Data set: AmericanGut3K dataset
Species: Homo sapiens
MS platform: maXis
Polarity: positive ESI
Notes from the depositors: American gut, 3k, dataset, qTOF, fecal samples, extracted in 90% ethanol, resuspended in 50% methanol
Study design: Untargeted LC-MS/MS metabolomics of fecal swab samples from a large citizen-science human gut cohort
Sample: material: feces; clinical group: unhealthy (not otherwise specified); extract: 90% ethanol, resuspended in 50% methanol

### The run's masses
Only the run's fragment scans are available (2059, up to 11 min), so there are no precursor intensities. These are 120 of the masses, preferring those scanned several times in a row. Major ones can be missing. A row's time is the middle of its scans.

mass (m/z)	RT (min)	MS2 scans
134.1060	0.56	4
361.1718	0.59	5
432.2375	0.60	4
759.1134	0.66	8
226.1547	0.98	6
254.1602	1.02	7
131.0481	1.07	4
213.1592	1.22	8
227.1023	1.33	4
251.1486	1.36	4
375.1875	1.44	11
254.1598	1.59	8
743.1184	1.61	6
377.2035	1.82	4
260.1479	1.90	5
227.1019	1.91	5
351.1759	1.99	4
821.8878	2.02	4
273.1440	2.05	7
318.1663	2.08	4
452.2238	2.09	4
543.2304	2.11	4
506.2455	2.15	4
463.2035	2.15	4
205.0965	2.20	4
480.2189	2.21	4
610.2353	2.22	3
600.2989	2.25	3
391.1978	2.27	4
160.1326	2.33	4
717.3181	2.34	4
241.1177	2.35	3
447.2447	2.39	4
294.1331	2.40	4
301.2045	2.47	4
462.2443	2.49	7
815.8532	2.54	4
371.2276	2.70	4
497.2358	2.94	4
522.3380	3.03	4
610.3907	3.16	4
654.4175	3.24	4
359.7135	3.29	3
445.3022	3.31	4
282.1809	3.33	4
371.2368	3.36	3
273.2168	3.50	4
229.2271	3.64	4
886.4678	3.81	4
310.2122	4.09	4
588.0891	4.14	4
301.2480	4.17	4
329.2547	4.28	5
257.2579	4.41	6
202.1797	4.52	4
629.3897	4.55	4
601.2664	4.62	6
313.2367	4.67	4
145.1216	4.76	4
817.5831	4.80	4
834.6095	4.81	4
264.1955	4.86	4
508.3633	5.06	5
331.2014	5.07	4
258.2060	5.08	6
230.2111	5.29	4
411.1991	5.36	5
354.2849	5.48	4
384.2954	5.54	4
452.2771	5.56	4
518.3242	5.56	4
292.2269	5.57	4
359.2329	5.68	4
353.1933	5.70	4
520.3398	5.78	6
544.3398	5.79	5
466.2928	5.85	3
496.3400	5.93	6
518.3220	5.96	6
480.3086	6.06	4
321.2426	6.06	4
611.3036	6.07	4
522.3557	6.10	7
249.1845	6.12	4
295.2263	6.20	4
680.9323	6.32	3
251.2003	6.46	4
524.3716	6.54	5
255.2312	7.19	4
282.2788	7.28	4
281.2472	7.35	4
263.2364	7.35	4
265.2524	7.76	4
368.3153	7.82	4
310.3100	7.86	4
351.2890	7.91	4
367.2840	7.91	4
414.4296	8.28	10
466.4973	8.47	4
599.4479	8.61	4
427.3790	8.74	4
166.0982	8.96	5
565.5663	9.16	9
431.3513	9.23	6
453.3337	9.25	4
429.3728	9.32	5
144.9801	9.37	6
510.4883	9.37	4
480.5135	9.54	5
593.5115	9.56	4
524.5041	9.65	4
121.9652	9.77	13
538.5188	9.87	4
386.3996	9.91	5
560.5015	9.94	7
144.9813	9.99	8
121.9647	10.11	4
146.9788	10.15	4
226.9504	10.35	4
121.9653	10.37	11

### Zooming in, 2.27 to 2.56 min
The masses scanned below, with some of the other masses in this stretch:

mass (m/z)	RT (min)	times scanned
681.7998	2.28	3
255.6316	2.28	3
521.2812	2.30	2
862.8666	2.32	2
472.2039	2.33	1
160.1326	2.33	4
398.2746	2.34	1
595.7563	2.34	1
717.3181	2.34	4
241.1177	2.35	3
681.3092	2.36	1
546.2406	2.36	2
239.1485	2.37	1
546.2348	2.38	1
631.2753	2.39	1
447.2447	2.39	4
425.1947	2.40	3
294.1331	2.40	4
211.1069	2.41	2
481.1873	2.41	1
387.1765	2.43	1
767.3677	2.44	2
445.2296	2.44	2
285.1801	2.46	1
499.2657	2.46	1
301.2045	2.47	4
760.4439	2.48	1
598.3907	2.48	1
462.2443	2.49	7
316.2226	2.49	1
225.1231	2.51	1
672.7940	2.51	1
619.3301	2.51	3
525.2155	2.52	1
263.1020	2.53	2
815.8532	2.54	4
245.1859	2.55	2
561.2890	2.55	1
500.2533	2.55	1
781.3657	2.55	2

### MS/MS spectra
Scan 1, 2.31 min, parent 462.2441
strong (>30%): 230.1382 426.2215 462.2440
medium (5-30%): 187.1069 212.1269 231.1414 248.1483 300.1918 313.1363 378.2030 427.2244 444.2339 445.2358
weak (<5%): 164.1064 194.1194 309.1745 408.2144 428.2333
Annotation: Likely formula C20H35N3O9 ([M+H]+, ion C20H36N3O9+). Estimated probability 0.94. Likely class: Carboxylic acids and derivatives.
Peak assignments:
  m/z 462.2440 C20H36N3O9+ (precursor)
  m/z 426.2215 C20H32N3O7+ (2 H2O lost)
  m/z 313.1363 C14H21N2O6+
  m/z 248.1483 C11H22NO5+
  m/z 230.1382 C11H20NO4+
  m/z 212.1269 C11H18NO3+
  m/z 187.1069 C8H15N2O3+
  m/z 164.1064 C10H14NO+
Candidates for C20H35N3O9 [M+H]+, with the chance of each:
  CCC(C)C(NCC(=O)C(O)C(O)C(O)CO)C(=O)N1CCCC1C(=O)NC(C)C(=O)O (in silico): 9%
  CC(C)CC(NCC(=O)C(O)C(O)C(O)CO)C(=O)N1CCCC1C(=O)NC(C)C(=O)O (in silico): 9%
  not listed: 82%

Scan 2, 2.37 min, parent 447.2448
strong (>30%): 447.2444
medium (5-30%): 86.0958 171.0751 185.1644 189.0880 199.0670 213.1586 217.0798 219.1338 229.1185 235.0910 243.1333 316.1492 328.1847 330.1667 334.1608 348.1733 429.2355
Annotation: Ion formula probably C19H35N4O8+. Estimated probability 0.55.
Peak assignments:
  m/z 447.2444 C19H35N4O8+ (precursor)
  m/z 348.1733 C14H26N3O7+ (C5H9NO lost)
  m/z 328.1847 C15H26N3O5+
  m/z 316.1492 C13H22N3O6+
  m/z 243.1333 C11H19N2O4+
  m/z 235.0910 C8H15N2O6+
  m/z 229.1185 C13H15N3O+•
  m/z 217.0798 C8H13N2O5+
  m/z 213.1586 C11H21N2O2+
  m/z 189.0880 C10H11N3O+•
  m/z 185.1644 C10H21N2O+
  m/z 171.0751 C7H11N2O3+
  m/z 86.0958 C5H12N+

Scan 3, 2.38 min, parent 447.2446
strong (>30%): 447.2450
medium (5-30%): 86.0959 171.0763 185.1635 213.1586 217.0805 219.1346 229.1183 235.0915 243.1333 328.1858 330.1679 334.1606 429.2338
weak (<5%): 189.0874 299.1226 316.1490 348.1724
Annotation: Ion formula probably C19H35N4O8+. Estimated probability 0.54.
Peak assignments:
  m/z 447.2450 C19H35N4O8+ (precursor)
  m/z 429.2338 C19H33N4O7+ (H2O lost)
  m/z 330.1679 C17H22N4O3+•
  m/z 316.1490 C13H22N3O6+
  m/z 299.1226 C13H19N2O6+
  m/z 243.1333 C11H19N2O4+
  m/z 235.0915 C8H15N2O6+
  m/z 219.1346 C12H17N3O+•
  m/z 217.0805 C8H13N2O5+
  m/z 213.1586 C11H21N2O2+
  m/z 185.1635 C10H21N2O+
  m/z 171.0763 C7H11N2O3+
  m/z 86.0959 C5H12N+

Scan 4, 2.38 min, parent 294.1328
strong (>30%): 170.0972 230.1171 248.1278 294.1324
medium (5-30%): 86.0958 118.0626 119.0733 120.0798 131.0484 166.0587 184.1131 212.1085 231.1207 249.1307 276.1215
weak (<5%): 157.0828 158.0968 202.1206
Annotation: Composition C15H20NO5+; not identified further. This scan alone may not settle the call. Estimated probability 0.95.
Peak assignments:
  m/z 294.1324 C15H20NO5+ (precursor)
  m/z 276.1215 C15H18NO4+ (H2O lost)
  m/z 248.1278 C14H18NO3+ (CH2O2 lost)
  m/z 230.1171 C14H16NO2+ (CH2O2 + H2O lost)
  m/z 202.1206 C13H16NO+ (C2H4O4 lost)
  m/z 131.0484 C9H7O+
  m/z 120.0798 C8H10N+
  m/z 86.0958 C5H12N+

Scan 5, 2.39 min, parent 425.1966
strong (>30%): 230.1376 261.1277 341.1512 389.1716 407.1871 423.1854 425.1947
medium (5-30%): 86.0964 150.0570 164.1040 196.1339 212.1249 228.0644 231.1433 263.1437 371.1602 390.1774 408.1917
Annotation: Precursor loses C6H10O5 to 263.1437. Small ions: 86.0964 C5H12N+.

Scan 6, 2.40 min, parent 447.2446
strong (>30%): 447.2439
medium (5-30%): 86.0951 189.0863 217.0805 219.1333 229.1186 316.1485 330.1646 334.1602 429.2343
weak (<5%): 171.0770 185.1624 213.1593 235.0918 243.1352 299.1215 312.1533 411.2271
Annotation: Ion formula probably C19H35N4O8+. Estimated probability 0.54.
Peak assignments:
  m/z 447.2439 C19H35N4O8+ (precursor)
  m/z 330.1646 C14H24N3O6+
  m/z 316.1485 C13H22N3O6+
  m/z 312.1533 C14H22N3O5+
  m/z 299.1215 C13H19N2O6+
  m/z 243.1352 C14H17N3O+•
  m/z 235.0918 C8H15N2O6+
  m/z 229.1186 C13H15N3O+•
  m/z 219.1333 C9H19N2O4+
  m/z 217.0805 C8H13N2O5+
  m/z 213.1593 C11H21N2O2+
  m/z 189.0863 C7H13N2O4+
  m/z 86.0951 C5H12N+

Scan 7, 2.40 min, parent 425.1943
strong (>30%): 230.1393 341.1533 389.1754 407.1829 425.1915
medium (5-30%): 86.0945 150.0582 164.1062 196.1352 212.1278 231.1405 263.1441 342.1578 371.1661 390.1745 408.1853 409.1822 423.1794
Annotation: Precursor loses H2O to 407.1829. Small ions: 164.1062 C10H14NO+.

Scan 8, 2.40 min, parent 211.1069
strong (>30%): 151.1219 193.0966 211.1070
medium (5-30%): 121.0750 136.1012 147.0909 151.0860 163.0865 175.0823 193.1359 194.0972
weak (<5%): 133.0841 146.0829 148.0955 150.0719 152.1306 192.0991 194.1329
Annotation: Ion formula probably C10H15N2O3+. Estimated probability 0.70.
Peak assignments:
  m/z 211.1070 C10H15N2O3+ (precursor)
  m/z 193.0966 C10H13N2O2+ (H2O lost)
  m/z 163.0865 C9H11N2O+ (CH4O2 lost)
  m/z 151.0860 C8H11N2O+ (C2H4O2 lost)
  m/z 147.0909 C9H11N2+ (CH2O2 + H2O lost)
  m/z 121.0750 C7H9N2+ (C3H6O3 lost)

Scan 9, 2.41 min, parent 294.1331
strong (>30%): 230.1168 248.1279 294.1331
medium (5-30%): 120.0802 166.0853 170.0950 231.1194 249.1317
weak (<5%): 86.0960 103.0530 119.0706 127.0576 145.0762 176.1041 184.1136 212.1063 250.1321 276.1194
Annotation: Likely formula C15H19NO5 ([M+H]+, ion C15H20NO5+). Estimated probability 0.94. Likely class: Carboxylic acids and derivatives.
Peak assignments:
  m/z 294.1331 C15H20NO5+ (precursor)
  m/z 230.1168 C14H16NO2+ (CH2O2 + H2O lost)
  m/z 212.1063 C14H14NO+
  m/z 170.0950 C12H12N+
  m/z 166.0853 C9H12NO2+
  m/z 120.0802 C8H10N+
  m/z 119.0706 C5H11O3+

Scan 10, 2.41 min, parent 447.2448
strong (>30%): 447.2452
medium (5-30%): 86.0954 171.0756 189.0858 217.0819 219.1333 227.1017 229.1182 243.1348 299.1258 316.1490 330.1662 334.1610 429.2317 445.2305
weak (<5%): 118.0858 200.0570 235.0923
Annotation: Tentative formulas, best first: C22H36N2NaO6+, score 0.15. Precursor loses H2O to 429.2317. Small ions: 171.0756 C7H11N2O3+, 118.0858 C5H12NO2+, 86.0954 C5H12N+.

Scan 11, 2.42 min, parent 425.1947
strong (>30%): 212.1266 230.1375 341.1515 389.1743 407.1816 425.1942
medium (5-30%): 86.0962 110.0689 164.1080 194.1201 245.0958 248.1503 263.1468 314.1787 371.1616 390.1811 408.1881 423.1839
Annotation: Precursor loses H2O to 407.1816, 3 H2O to 371.1616. Small ions: 86.0962 C5H12N+.

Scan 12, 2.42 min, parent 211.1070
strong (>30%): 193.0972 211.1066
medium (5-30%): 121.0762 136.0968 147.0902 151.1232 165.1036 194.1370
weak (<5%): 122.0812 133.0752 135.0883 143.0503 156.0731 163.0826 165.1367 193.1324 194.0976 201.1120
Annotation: Ion formula probably C10H15N2O3+. Another ion of the same compound would help confirm this.

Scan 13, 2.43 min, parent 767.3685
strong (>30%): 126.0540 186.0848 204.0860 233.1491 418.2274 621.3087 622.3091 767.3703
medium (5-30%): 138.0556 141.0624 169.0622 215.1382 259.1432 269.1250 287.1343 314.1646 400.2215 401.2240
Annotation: Precursor loses C6H10O4 to 621.3087. Small ions: 126.0540 C6H8NO2+.

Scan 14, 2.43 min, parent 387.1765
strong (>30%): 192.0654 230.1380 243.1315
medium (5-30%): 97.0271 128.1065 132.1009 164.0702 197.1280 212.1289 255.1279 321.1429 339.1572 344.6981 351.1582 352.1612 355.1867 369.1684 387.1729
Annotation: Small ions: 128.1065 C7H14NO+.

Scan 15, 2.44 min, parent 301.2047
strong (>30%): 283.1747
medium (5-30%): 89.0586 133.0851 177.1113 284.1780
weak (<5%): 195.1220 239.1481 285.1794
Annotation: Small ions: 89.0586 C4H9O2+.

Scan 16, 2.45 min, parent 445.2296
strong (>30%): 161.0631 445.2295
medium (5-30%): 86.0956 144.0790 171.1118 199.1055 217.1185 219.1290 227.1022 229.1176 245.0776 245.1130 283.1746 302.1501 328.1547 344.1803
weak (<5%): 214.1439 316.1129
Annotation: Precursor loses C6H10O5 to 283.1746. Small ions: 171.1118 C8H15N2O2+, 86.0956 C5H12N+.

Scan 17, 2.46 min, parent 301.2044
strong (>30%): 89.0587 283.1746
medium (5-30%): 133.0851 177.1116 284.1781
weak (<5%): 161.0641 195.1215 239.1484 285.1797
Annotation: Small ions: 89.0587 C4H9O2+.

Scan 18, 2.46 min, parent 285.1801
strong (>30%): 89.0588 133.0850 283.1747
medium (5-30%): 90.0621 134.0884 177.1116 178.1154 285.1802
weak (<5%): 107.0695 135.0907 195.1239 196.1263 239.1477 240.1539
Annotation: Ion formula probably C14H25N2O4+. Another ion of the same compound would help confirm this. Estimated probability 0.88.

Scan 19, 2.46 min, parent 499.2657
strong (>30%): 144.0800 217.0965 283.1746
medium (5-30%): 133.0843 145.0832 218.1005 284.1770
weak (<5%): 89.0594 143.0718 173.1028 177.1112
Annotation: Small ions: 144.0800 C10H10N+.

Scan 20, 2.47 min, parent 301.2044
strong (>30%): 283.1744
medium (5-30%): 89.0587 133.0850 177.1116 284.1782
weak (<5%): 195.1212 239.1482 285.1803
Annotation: Small ions: 89.0587 C4H9O2+.

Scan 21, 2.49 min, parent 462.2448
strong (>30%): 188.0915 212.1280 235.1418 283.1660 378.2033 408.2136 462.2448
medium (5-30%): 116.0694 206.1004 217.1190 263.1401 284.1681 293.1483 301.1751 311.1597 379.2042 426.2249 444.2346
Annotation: Likely formula C20H35N3O9 ([M+H]+, ion C20H36N3O9+). Estimated probability 0.85.
Peak assignments:
  m/z 462.2448 C20H36N3O9+ (precursor)
  m/z 311.1597 C15H23N2O5+
  m/z 301.1751 C14H25N2O5+
  m/z 283.1660 C17H21N3O+•
  m/z 235.1418 C13H19N2O2+
  m/z 217.1190 C12H15N3O+•
  m/z 206.1004 C8H16NO5+
  m/z 188.0915 C8H14NO4+
  m/z 116.0694 C5H10NO2+
Candidates for C20H35N3O9 [M+H]+, with the chance of each:
  CC(C)CC(NC(=O)C(C)NCC(=O)C(O)C(O)C(O)CO)C(=O)N1CCCC1C(=O)O (in silico): 11%
  CCC(C)C(NC(=O)C(C)NCC(=O)C(O)C(O)C(O)CO)C(=O)N1CCCC1C(=O)O (in silico): 4%
  not listed: 85%

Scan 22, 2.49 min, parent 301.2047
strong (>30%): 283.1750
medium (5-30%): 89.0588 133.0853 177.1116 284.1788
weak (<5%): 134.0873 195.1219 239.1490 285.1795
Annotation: Small ions: 89.0588 C4H9O2+.

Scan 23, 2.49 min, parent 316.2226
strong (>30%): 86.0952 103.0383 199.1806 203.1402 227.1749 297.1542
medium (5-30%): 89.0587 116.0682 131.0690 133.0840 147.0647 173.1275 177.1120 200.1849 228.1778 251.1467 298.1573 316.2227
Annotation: Likely formula C15H29N3O4 ([M+H]+, ion C15H30N3O4+). Estimated probability 0.70.
Peak assignments:
  m/z 316.2227 C15H30N3O4+ (precursor)
  m/z 227.1749 C12H23N2O2+ (C3H7NO2 lost)
  m/z 203.1402 C12H17N3+•
  m/z 173.1275 C8H17N2O2+
  m/z 147.0647 C6H11O4+
  m/z 131.0690 C6H11O3+
  m/z 103.0383 C4H7O3+
  m/z 86.0952 C5H12N+
Candidates for C15H29N3O4 [M+H]+, with the chance of each:
  Leu-Leu-Ala, CC(C)CC(N)C(=O)NC(CC(C)C)C(=O)NC(C)C(=O)O: 21%
  Ile-Ile-Ala, CCC(C)C(N)C(=O)NC(C(=O)NC(C)C(=O)O)C(C)CC: 13%
  Ile-Leu-Ala, CCC(C)C(N)C(=O)NC(CC(C)C)C(=O)NC(C)C(=O)O: 10%
  Leu-Ile-Ala, CCC(C)C(NC(=O)C(N)CC(C)C)C(=O)NC(C)C(=O)O: 7%
  not listed: 49%

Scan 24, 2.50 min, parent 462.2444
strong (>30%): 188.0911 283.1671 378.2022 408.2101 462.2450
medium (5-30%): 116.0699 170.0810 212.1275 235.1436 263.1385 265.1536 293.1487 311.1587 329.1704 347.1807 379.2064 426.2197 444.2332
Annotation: Likely formula C20H35N3O9 ([M+H]+, ion C20H36N3O9+). Estimated probability 0.85.
Peak assignments:
  m/z 462.2450 C20H36N3O9+ (precursor)
  m/z 444.2332 C20H34N3O8+ (H2O lost)
  m/z 426.2197 C20H32N3O7+ (2 H2O lost)
  m/z 408.2101 C20H30N3O6+ (3 H2O lost)
  m/z 347.1807 C15H27N2O7+
  m/z 329.1704 C18H23N3O3+•
  m/z 311.1587 C15H23N2O5+
  m/z 283.1671 C19H23O2+
  m/z 265.1536 C14H21N2O3+
  m/z 235.1436 C13H19N2O2+
  m/z 212.1275 C11H18NO3+
  m/z 188.0911 C8H14NO4+
  m/z 170.0810 C8H12NO3+
  m/z 116.0699 C5H10NO2+
Candidates for C20H35N3O9 [M+H]+, with the chance of each:
  CC(C)CC(NC(=O)C(C)NCC(=O)C(O)C(O)C(O)CO)C(=O)N1CCCC1C(=O)O (in silico): 11%
  CCC(C)C(NC(=O)C(C)NCC(=O)C(O)C(O)C(O)CO)C(=O)N1CCCC1C(=O)O (in silico): 4%
  not listed: 85%

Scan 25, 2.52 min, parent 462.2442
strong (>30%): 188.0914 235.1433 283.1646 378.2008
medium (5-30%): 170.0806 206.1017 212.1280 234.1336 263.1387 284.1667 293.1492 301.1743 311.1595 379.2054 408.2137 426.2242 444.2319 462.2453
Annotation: Likely formula C20H35N3O9 ([M+H]+, ion C20H36N3O9+). Estimated probability 0.85.
Peak assignments:
  m/z 462.2453 C20H36N3O9+ (precursor)
  m/z 444.2319 C20H34N3O8+ (H2O lost)
  m/z 378.2008 C19H28N3O5+
  m/z 311.1595 C15H23N2O5+
  m/z 301.1743 C14H25N2O5+
  m/z 283.1646 C14H23N2O4+
  m/z 235.1433 C13H19N2O2+
  m/z 206.1017 C8H16NO5+
  m/z 188.0914 C8H14NO4+
  m/z 170.0806 C8H12NO3+
Candidates for C20H35N3O9 [M+H]+, with the chance of each:
  CC(C)CC(NC(=O)C(C)NCC(=O)C(O)C(O)C(O)CO)C(=O)N1CCCC1C(=O)O (in silico): 11%
  CCC(C)C(NC(=O)C(C)NCC(=O)C(O)C(O)C(O)CO)C(=O)N1CCCC1C(=O)O (in silico): 4%
  not listed: 85%

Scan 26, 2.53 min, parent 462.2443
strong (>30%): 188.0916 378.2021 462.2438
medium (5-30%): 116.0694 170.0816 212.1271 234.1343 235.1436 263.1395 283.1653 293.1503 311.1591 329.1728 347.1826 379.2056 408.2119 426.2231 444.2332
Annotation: Likely formula C20H35N3O9 ([M+H]+, ion C20H36N3O9+). Estimated probability 0.85.
Peak assignments:
  m/z 462.2438 C20H36N3O9+ (precursor)
  m/z 444.2332 C20H34N3O8+ (H2O lost)
  m/z 408.2119 C20H30N3O6+ (3 H2O lost)
  m/z 329.1728 C18H23N3O3+•
  m/z 311.1591 C15H23N2O5+
  m/z 283.1653 C17H21N3O+•
  m/z 235.1436 C13H19N2O2+
  m/z 212.1271 C11H18NO3+
  m/z 188.0916 C8H14NO4+
  m/z 116.0694 C5H10NO2+
Candidates for C20H35N3O9 [M+H]+, with the chance of each:
  CC(C)CC(NC(=O)C(C)NCC(=O)C(O)C(O)C(O)CO)C(=O)N1CCCC1C(=O)O (in silico): 11%
  CCC(C)C(NC(=O)C(C)NCC(=O)C(O)C(O)C(O)CO)C(=O)N1CCCC1C(=O)O (in silico): 4%
  not listed: 85%

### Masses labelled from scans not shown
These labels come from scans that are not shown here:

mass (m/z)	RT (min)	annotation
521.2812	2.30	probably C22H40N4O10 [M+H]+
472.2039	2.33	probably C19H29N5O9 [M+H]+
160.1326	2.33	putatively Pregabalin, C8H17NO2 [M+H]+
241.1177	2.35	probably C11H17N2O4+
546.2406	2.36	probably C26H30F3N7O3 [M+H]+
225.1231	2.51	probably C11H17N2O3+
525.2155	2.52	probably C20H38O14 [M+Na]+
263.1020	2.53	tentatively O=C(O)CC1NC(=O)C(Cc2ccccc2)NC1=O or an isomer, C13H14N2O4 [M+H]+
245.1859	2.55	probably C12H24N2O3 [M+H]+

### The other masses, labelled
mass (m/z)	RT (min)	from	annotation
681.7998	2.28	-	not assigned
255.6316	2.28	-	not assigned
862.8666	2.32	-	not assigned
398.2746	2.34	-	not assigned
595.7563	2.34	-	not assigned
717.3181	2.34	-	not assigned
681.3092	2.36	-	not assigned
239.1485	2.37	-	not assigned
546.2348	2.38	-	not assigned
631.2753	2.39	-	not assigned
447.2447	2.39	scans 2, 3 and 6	tentatively C19H35N4O8+
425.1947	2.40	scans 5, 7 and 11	not assigned
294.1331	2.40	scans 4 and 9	probably C15H19NO5 [M+H]+
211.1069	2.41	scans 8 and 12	tentatively C10H15N2O3+
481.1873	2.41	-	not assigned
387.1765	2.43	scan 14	not assigned
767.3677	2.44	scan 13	not assigned
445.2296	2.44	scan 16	not assigned
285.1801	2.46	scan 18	tentatively C14H25N2O4+
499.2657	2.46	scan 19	not assigned
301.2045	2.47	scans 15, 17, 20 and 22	not assigned
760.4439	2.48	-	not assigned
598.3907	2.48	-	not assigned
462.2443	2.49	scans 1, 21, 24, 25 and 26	probably C20H35N3O9 [M+H]+
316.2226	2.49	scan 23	probably C15H29N3O4 [M+H]+
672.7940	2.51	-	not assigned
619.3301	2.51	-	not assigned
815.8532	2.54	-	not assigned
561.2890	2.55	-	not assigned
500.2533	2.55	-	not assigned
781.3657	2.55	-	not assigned